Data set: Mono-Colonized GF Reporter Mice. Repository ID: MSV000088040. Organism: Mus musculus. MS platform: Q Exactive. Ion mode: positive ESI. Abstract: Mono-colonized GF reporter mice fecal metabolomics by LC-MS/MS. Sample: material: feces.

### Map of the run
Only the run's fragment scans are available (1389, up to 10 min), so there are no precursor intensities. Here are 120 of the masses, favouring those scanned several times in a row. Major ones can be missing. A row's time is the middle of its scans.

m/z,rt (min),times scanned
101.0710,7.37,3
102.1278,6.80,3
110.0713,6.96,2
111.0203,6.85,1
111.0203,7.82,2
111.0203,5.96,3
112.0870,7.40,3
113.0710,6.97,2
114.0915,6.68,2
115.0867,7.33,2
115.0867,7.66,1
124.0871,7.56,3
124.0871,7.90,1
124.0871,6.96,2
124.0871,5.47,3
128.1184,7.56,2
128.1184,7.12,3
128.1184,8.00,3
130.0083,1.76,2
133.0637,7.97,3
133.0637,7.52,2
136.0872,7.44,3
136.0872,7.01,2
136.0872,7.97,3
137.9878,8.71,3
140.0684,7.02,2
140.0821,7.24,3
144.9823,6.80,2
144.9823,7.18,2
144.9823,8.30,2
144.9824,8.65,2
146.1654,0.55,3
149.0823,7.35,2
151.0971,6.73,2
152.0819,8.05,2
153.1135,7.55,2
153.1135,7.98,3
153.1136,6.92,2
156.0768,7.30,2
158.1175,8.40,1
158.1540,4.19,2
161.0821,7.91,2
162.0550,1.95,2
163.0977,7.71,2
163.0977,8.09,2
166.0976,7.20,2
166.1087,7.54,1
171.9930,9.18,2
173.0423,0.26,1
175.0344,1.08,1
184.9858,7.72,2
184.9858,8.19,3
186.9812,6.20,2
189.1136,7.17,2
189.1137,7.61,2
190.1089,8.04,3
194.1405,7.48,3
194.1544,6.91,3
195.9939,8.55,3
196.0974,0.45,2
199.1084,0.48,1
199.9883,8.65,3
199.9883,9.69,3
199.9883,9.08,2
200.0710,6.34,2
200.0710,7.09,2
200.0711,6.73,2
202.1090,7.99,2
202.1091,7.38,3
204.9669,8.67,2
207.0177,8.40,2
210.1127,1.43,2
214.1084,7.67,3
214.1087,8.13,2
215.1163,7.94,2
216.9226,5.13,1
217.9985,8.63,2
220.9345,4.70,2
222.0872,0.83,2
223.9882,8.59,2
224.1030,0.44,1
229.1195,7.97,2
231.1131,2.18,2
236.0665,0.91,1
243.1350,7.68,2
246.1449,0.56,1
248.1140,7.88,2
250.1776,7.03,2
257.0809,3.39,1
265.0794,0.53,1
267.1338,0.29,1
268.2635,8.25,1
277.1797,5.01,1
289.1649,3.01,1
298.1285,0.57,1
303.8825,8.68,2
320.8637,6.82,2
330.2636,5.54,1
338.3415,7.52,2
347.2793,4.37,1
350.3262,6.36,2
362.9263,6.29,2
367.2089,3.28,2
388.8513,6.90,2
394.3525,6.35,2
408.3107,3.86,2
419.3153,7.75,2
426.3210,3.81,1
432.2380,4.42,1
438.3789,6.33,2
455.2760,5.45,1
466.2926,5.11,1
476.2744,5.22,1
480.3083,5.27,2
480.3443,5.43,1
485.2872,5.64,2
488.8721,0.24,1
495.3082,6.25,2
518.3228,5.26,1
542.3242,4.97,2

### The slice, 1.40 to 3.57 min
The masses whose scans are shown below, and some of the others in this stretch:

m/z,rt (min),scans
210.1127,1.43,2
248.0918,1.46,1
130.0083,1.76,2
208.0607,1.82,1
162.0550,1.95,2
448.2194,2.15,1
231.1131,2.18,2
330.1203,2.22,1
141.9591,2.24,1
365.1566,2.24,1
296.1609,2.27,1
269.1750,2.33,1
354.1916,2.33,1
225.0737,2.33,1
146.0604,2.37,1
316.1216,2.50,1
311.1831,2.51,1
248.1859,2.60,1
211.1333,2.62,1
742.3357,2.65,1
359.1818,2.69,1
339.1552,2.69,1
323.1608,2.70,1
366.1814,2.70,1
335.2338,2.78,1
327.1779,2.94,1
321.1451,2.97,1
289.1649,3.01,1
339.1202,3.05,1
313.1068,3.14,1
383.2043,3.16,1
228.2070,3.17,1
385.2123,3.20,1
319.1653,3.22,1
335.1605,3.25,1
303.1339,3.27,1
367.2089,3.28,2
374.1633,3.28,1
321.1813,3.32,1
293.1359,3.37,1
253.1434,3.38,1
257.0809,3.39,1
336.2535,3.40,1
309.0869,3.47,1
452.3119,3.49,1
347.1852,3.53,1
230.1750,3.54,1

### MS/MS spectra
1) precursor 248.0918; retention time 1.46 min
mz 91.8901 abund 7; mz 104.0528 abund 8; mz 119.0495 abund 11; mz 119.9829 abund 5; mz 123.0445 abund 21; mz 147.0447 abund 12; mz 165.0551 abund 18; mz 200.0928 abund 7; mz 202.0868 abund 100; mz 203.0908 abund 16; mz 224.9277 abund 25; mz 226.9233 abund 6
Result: Ion C13H14NO4+, likely [M+H]+ of C13H13NO4; structure open. Confidence 0.96.
Peak assignments: 119.0495: C8H7O+; 123.0445: C7H7O2+; 147.0447: C9H7O2+; 165.0551: C9H9O3+; 202.0868: C12H12NO2+
Candidates for C13H13NO4 [M+H]+, with the chance of each: 40% 2-(but-2-ynoylamino)-3-(4-hydroxyphenyl)propanoic acid, CC#CC(=O)NC(Cc1ccc(O)cc1)C(=O)O; 60% none of these

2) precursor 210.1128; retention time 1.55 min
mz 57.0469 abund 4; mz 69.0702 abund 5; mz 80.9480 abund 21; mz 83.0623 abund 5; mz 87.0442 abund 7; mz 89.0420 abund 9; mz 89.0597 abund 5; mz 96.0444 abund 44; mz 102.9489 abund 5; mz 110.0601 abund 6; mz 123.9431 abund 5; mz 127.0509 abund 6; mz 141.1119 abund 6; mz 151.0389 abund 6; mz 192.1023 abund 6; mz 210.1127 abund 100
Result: The ion is C11H16NO3+. Confidence 0.99.
Peak assignments: 69.0702: C5H9+; 87.0442: C4H7O2+; 96.0444: C5H6NO+; 110.0601: C6H8NO+; 151.0389: C8H7O3+; 192.1023: C11H14NO2+; 210.1127: precursor
Candidates for C11H15NO3 [M+H]+, with the chance of each: 10% 6-(4-oxo-1-pyridinyl)hexanoic acid, O=C(O)CCCCCn1ccc(=O)cc1; 7% 6-pyridin-3-yloxyhexanoic acid, O=C(O)CCCCCOc1cccnc1; 83% none of these

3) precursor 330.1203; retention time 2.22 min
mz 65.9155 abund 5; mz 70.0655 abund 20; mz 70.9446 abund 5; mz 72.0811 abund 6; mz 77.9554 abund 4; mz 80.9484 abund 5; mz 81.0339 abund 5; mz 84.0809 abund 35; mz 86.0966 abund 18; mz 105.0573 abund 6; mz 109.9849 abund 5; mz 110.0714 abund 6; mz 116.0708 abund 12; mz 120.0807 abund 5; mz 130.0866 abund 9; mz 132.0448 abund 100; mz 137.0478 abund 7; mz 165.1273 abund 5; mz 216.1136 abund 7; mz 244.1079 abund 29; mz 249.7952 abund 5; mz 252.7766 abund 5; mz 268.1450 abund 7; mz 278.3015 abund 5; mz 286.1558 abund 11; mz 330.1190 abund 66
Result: Fragments with one fitting formula: 130.0866 C6H12NO2+, 120.0807 C8H10N+, 116.0708 C5H10NO2+, 110.0714 C5H8N3+, 86.0966 C5H12N+, 84.0809 C5H10N+, 81.0339 C5H5O+, 72.0811 C4H10N+, 70.0655 C4H8N+.

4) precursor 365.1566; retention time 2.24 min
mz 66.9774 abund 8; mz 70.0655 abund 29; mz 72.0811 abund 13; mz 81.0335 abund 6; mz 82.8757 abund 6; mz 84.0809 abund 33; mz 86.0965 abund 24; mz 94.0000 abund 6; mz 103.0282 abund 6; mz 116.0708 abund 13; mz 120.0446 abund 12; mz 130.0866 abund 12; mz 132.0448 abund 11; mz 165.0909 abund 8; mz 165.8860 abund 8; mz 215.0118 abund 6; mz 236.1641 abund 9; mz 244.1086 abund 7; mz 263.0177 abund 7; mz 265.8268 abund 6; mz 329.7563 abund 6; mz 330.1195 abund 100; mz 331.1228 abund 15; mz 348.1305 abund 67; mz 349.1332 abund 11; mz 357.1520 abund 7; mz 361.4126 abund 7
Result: Losses from the precursor: NH3 to 348.1305, H2O + NH3 to 330.1195. Fragments with one fitting formula: 130.0866 C6H12NO2+, 116.0708 C5H10NO2+, 86.0965 C5H12N+, 84.0809 C5H10N+, 81.0335 C5H5O+, 72.0811 C4H10N+, 70.0655 C4H8N+.

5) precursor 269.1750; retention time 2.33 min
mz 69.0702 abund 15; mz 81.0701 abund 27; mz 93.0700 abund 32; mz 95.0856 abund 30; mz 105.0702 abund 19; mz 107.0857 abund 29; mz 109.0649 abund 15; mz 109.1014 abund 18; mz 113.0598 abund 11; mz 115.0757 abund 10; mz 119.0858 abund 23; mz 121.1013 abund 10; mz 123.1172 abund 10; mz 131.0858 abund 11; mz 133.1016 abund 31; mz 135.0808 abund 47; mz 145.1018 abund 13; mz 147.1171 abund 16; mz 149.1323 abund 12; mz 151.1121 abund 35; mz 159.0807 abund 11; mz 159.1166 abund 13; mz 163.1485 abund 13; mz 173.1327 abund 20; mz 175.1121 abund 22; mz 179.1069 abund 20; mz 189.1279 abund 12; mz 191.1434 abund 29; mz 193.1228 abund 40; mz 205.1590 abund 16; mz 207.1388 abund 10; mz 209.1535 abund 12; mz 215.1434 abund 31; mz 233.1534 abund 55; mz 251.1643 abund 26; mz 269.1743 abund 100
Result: Losses from the precursor: H2O to 251.1643, 2 H2O to 233.1534, 3 H2O to 215.1434, CH2O2 + H2O to 205.1590. Fragments with one fitting formula: 163.1485 C12H19+, 151.1121 C10H15O+, 149.1323 C11H17+, 147.1171 C11H15+, 135.0808 C9H11O+, 133.1016 C10H13+, 123.1172 C9H15+, 121.1013 C9H13+, 119.0858 C9H11+, 115.0757 C6H11O2+, 113.0598 C6H9O2+, 109.1014 C8H13+, 109.0649 C7H9O+, 107.0857 C8H11+, 105.0702 C8H9+, 95.0856 C7H11+, 93.0700 C7H9+, 81.0701 C6H9+, 69.0702 C5H9+.

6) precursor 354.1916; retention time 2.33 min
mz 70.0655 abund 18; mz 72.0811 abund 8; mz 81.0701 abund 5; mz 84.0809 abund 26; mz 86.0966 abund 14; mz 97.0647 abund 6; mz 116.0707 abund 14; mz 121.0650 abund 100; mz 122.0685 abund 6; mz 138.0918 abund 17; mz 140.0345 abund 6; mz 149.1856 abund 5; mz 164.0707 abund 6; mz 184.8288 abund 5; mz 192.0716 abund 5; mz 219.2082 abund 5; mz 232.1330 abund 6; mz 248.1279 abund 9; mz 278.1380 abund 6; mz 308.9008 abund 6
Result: Ion C18H28NO6+, likely [M+H]+ of C18H27NO6; structure open. Confidence 0.88.
Peak assignments: 70.0655: C4H8N+; 72.0811: C4H10N+; 81.0701: C6H9+; 84.0809: C5H10N+; 86.0966: C5H12N+; 97.0647: C6H9O+; 116.0707: C5H10NO2+; 121.0650: C8H9O+; 138.0918: C8H12NO+; 140.0345: C6H6NO3+; 164.0707: C9H10NO2+; 232.1330: C14H18NO2+; 248.1279: C14H18NO3+; 278.1380: C15H20NO4+

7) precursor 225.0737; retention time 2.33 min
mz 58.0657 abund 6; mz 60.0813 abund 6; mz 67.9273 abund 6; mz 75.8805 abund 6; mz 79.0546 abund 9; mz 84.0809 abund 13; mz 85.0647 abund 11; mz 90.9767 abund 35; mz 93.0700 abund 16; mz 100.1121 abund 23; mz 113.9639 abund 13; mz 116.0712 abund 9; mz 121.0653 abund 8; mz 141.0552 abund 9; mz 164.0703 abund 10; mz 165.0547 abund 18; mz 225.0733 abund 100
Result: Fragments with one fitting formula: 141.0552 C7H9O3+, 116.0712 C5H10NO2+, 93.0700 C7H9+, 85.0647 C5H9O+, 79.0546 C6H7+, 60.0813 C3H10N+, 58.0657 C3H8N+.

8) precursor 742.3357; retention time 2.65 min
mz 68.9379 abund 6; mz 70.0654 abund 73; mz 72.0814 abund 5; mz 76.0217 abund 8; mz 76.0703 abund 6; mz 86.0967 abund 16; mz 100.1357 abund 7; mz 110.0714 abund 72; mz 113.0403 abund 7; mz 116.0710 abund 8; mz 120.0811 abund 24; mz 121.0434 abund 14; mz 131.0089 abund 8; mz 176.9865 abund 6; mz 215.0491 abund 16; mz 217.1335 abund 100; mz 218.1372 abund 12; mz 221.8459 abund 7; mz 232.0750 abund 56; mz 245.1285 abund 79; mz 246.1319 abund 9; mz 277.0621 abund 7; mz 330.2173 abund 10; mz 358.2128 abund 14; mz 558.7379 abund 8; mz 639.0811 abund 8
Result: Fragments with one fitting formula: 120.0811 C8H10N+, 116.0710 C5H10NO2+, 110.0714 C5H8N3+, 86.0967 C5H12N+, 72.0814 C4H10N+, 70.0654 C4H8N+.

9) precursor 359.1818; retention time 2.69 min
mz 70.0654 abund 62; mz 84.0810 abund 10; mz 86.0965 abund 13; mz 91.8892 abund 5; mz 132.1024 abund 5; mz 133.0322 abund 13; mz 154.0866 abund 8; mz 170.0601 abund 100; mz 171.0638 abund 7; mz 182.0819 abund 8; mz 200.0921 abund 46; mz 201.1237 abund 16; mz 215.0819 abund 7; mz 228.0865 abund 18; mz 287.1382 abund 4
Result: Fragments with one fitting formula: 154.0866 C8H12NO2+, 86.0965 C5H12N+, 84.0810 C5H10N+, 70.0654 C4H8N+. Formula candidates: C16H27N2O7+ 0.14.

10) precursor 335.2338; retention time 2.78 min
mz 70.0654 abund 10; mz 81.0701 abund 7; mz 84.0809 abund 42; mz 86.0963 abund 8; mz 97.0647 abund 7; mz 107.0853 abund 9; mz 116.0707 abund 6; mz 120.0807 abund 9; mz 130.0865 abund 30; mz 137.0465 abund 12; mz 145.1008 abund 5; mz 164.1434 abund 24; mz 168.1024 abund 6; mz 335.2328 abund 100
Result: Fragments with one fitting formula: 168.1024 C9H14NO2+, 164.1434 C11H18N+, 145.1008 C11H13+, 130.0865 C6H12NO2+, 120.0807 C8H10N+, 116.0707 C5H10NO2+, 107.0853 C8H11+, 97.0647 C6H9O+, 86.0963 C5H12N+, 84.0809 C5H10N+, 81.0701 C6H9+, 70.0654 C4H8N+. Formula candidates: C19H31N2O3+ 0.41.

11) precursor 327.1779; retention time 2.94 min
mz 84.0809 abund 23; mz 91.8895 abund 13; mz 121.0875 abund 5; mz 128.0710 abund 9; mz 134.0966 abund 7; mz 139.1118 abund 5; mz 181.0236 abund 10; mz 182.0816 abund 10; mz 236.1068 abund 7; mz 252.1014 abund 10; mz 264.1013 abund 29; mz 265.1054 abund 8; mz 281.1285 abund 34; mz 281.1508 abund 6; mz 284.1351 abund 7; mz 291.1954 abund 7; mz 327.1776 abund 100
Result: Fragments with one fitting formula: 139.1118 C9H15O+, 134.0966 C9H12N+, 128.0710 C6H10NO2+, 84.0809 C5H10N+.

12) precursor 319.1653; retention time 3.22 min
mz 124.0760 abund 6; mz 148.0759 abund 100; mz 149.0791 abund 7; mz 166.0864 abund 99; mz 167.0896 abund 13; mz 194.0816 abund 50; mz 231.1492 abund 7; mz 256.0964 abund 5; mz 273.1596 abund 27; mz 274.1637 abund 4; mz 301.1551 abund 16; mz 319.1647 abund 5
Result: Ion C17H23N2O4+, likely [M+H]+ of C17H22N2O4; structure open. Confidence 0.95.
Peak assignments: 124.0760: C7H10NO+; 148.0759: C9H10NO+; 166.0864: C9H12NO2+; 194.0816: C10H12NO3+; 231.1492: C14H19N2O+; 256.0964: C15H14NO3+; 273.1596: C16H21N2O2+; 301.1551: C17H21N2O3+; 319.1647: precursor

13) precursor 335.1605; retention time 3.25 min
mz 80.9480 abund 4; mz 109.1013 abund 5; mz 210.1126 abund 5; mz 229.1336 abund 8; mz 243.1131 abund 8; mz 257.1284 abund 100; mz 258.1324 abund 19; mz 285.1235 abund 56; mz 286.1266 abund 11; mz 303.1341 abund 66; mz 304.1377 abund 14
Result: Ion C17H23N2O5+, likely [M+H]+ of C17H22N2O5; structure open. Confidence 0.98.
Peak assignments: 109.1013: C8H13+; 210.1126: C11H16NO3+; 229.1336: C14H17N2O+; 243.1131: C14H15N2O2+; 257.1284: C15H17N2O2+; 285.1235: C16H17N2O3+; 303.1341: C16H19N2O4+

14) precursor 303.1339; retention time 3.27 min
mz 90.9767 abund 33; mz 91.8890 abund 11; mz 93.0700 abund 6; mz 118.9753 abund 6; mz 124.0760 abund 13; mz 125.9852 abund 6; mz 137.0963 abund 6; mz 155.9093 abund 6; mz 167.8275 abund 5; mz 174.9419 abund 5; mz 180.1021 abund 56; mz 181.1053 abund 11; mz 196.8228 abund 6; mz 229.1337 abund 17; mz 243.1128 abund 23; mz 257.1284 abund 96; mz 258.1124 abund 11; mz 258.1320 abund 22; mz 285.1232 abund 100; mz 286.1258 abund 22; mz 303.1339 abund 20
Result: Ion C16H19N2O4+, likely [M+H]+ of C16H18N2O4; structure open. Confidence 0.96.
Peak assignments: 93.0700: C7H9+; 124.0760: C7H10NO+; 137.0963: C9H13O+; 180.1021: C10H14NO2+; 229.1337: C14H17N2O+; 243.1128: C14H15N2O2+; 257.1284: C15H17N2O2+; 258.1124: C15H16NO3+; 285.1232: C16H17N2O3+; 303.1339: precursor

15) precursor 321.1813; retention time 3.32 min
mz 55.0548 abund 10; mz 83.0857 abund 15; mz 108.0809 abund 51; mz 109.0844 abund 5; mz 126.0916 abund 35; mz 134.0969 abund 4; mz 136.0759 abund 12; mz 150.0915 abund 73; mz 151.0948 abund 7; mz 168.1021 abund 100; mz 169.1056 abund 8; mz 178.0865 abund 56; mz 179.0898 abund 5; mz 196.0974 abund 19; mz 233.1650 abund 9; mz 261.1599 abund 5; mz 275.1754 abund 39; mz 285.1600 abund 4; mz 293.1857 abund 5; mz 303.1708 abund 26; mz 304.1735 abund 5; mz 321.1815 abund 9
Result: Ion C17H25N2O4+, likely [M+H]+ of C17H24N2O4; structure open. Confidence 0.92.
Peak assignments: 55.0548: C4H7+; 83.0857: C6H11+; 108.0809: C7H10N+; 126.0916: C7H12NO+; 134.0969: C9H12N+; 136.0759: C8H10NO+; 150.0915: C9H12NO+; 168.1021: C9H14NO2+; 178.0865: C10H12NO2+; 196.0974: C10H14NO3+; 233.1650: C14H21N2O+; 261.1599: C15H21N2O2+; 275.1754: C16H23N2O2+; 285.1600: C17H21N2O2+; 293.1857: C16H25N2O3+; 303.1708: C17H23N2O3+; 321.1815: precursor

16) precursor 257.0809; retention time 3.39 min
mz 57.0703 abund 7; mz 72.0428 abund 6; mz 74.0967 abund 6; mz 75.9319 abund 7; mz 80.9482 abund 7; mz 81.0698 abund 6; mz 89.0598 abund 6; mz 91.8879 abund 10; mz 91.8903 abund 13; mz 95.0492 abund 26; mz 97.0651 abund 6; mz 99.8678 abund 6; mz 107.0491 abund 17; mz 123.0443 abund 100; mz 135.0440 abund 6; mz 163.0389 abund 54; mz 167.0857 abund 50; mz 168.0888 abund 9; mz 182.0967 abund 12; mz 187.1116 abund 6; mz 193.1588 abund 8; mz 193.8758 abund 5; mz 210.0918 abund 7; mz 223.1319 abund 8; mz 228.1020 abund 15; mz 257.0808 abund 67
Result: Ion formula probably C15H13O4+. Possibly formed in the source. Confidence 0.75.
Peak assignments: 95.0492: C6H7O+; 107.0491: C7H7O+; 123.0443: C7H7O2+; 135.0440: C8H7O2+; 163.0389: C9H7O3+; 167.0857: C13H11+; 257.0808: precursor

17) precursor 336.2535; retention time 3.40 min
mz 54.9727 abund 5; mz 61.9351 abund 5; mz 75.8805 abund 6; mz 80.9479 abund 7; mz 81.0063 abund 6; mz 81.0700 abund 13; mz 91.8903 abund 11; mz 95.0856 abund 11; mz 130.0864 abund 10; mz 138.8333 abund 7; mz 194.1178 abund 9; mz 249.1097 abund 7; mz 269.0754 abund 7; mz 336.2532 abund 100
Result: The ion is C20H34NO3+.

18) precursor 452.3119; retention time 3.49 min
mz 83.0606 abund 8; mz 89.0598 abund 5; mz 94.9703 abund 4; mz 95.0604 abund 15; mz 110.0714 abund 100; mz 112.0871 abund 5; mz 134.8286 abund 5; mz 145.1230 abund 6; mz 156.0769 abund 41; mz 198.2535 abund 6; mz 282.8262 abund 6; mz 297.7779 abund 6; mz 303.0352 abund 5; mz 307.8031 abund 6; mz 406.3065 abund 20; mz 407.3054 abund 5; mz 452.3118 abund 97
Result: Ion C24H42N3O5+, likely [M+H]+ of C24H41N3O5; structure open. Confidence 0.92. Class: Carboxylic acids and derivatives.
Peak assignments: 83.0606: C4H7N2+; 95.0604: C5H7N2+; 110.0714: C5H8N3+; 112.0871: C5H10N3+; 145.1230: C8H17O2+; 156.0769: C6H10N3O2+; 406.3065: C23H40N3O3+; 452.3118: precursor
Candidates for C24H41N3O5 [M+H]+, with the chance of each: 12% O=C(O)CCCCCCCCCCCCCCCCC(=O)NC(Cc1cnc[nH]1)C(=O)O (in silico); 4% O=C(CCCCCCCC1OC1CCCCCCCCO)NC(Cc1cnc[nH]1)C(=O)O (in silico); 84% none of these

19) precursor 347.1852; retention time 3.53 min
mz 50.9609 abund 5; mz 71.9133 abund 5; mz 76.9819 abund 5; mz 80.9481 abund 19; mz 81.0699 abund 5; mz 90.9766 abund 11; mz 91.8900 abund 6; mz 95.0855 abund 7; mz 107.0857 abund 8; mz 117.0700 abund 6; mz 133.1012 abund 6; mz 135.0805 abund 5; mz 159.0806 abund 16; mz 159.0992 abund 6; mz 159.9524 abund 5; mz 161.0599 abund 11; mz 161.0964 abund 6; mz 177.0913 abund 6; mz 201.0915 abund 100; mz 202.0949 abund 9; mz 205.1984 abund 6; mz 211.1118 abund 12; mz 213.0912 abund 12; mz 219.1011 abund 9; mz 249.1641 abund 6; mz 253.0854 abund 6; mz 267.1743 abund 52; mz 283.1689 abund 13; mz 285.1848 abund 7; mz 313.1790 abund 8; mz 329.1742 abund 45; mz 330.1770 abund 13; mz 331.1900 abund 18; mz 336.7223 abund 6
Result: The ion is C20H27O5+. Confidence 1.00.
Peak assignments: 81.0699: C6H9+; 95.0855: C7H11+; 107.0857: C8H11+; 117.0700: C9H9+; 133.1012: C10H13+; 135.0805: C9H11O+; 159.0806: C11H11O+; 161.0599: C10H9O2+; 161.0964: C11H13O+; 177.0913: C11H13O2+; 201.0915: C13H13O2+; 211.1118: C15H15O+; 213.0912: C14H13O2+; 219.1011: C13H15O3+; 249.1641: C19H21+; 267.1743: C19H23O+; 283.1689: C19H23O2+; 285.1848: C19H25O2+; 329.1742: C20H25O4+

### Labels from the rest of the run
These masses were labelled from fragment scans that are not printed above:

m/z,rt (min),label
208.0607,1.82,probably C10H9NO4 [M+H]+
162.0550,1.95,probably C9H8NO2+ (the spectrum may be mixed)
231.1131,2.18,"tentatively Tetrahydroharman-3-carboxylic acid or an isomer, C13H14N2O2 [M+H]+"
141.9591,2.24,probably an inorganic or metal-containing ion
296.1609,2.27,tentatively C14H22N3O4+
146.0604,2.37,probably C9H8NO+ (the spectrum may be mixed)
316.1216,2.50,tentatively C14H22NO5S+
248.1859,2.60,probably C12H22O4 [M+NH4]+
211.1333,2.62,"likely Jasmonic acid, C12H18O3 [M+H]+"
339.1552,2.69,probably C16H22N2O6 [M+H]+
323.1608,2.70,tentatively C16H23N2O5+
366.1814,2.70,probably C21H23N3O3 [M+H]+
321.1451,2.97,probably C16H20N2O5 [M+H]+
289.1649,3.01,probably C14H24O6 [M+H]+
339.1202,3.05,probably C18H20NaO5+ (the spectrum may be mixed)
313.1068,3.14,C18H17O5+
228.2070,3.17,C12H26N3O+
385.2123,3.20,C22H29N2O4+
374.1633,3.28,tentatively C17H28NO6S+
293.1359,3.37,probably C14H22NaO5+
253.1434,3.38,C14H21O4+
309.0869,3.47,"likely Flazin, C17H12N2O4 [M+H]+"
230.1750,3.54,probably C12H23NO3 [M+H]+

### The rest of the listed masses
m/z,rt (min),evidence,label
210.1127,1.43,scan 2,C11H16NO3+
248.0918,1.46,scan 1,probably C13H13NO4 [M+H]+
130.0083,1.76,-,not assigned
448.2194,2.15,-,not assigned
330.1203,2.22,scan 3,not assigned
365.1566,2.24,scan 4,not assigned
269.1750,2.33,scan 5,not assigned
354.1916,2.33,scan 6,probably C18H27NO6 [M+H]+
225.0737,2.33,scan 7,not assigned
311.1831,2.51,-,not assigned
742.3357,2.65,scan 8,not assigned
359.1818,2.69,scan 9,not assigned
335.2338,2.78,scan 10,not assigned
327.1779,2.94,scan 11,not assigned
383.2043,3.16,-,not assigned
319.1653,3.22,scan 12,probably C17H22N2O4 [M+H]+
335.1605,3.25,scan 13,probably C17H22N2O5 [M+H]+
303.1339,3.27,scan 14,probably C16H18N2O4 [M+H]+
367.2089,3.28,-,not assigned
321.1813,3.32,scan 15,probably C17H24N2O4 [M+H]+
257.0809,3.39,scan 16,tentatively C15H13O4+
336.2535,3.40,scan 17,probably C20H34NO3+
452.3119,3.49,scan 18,probably C24H41N3O5 [M+H]+
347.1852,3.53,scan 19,C20H27O5+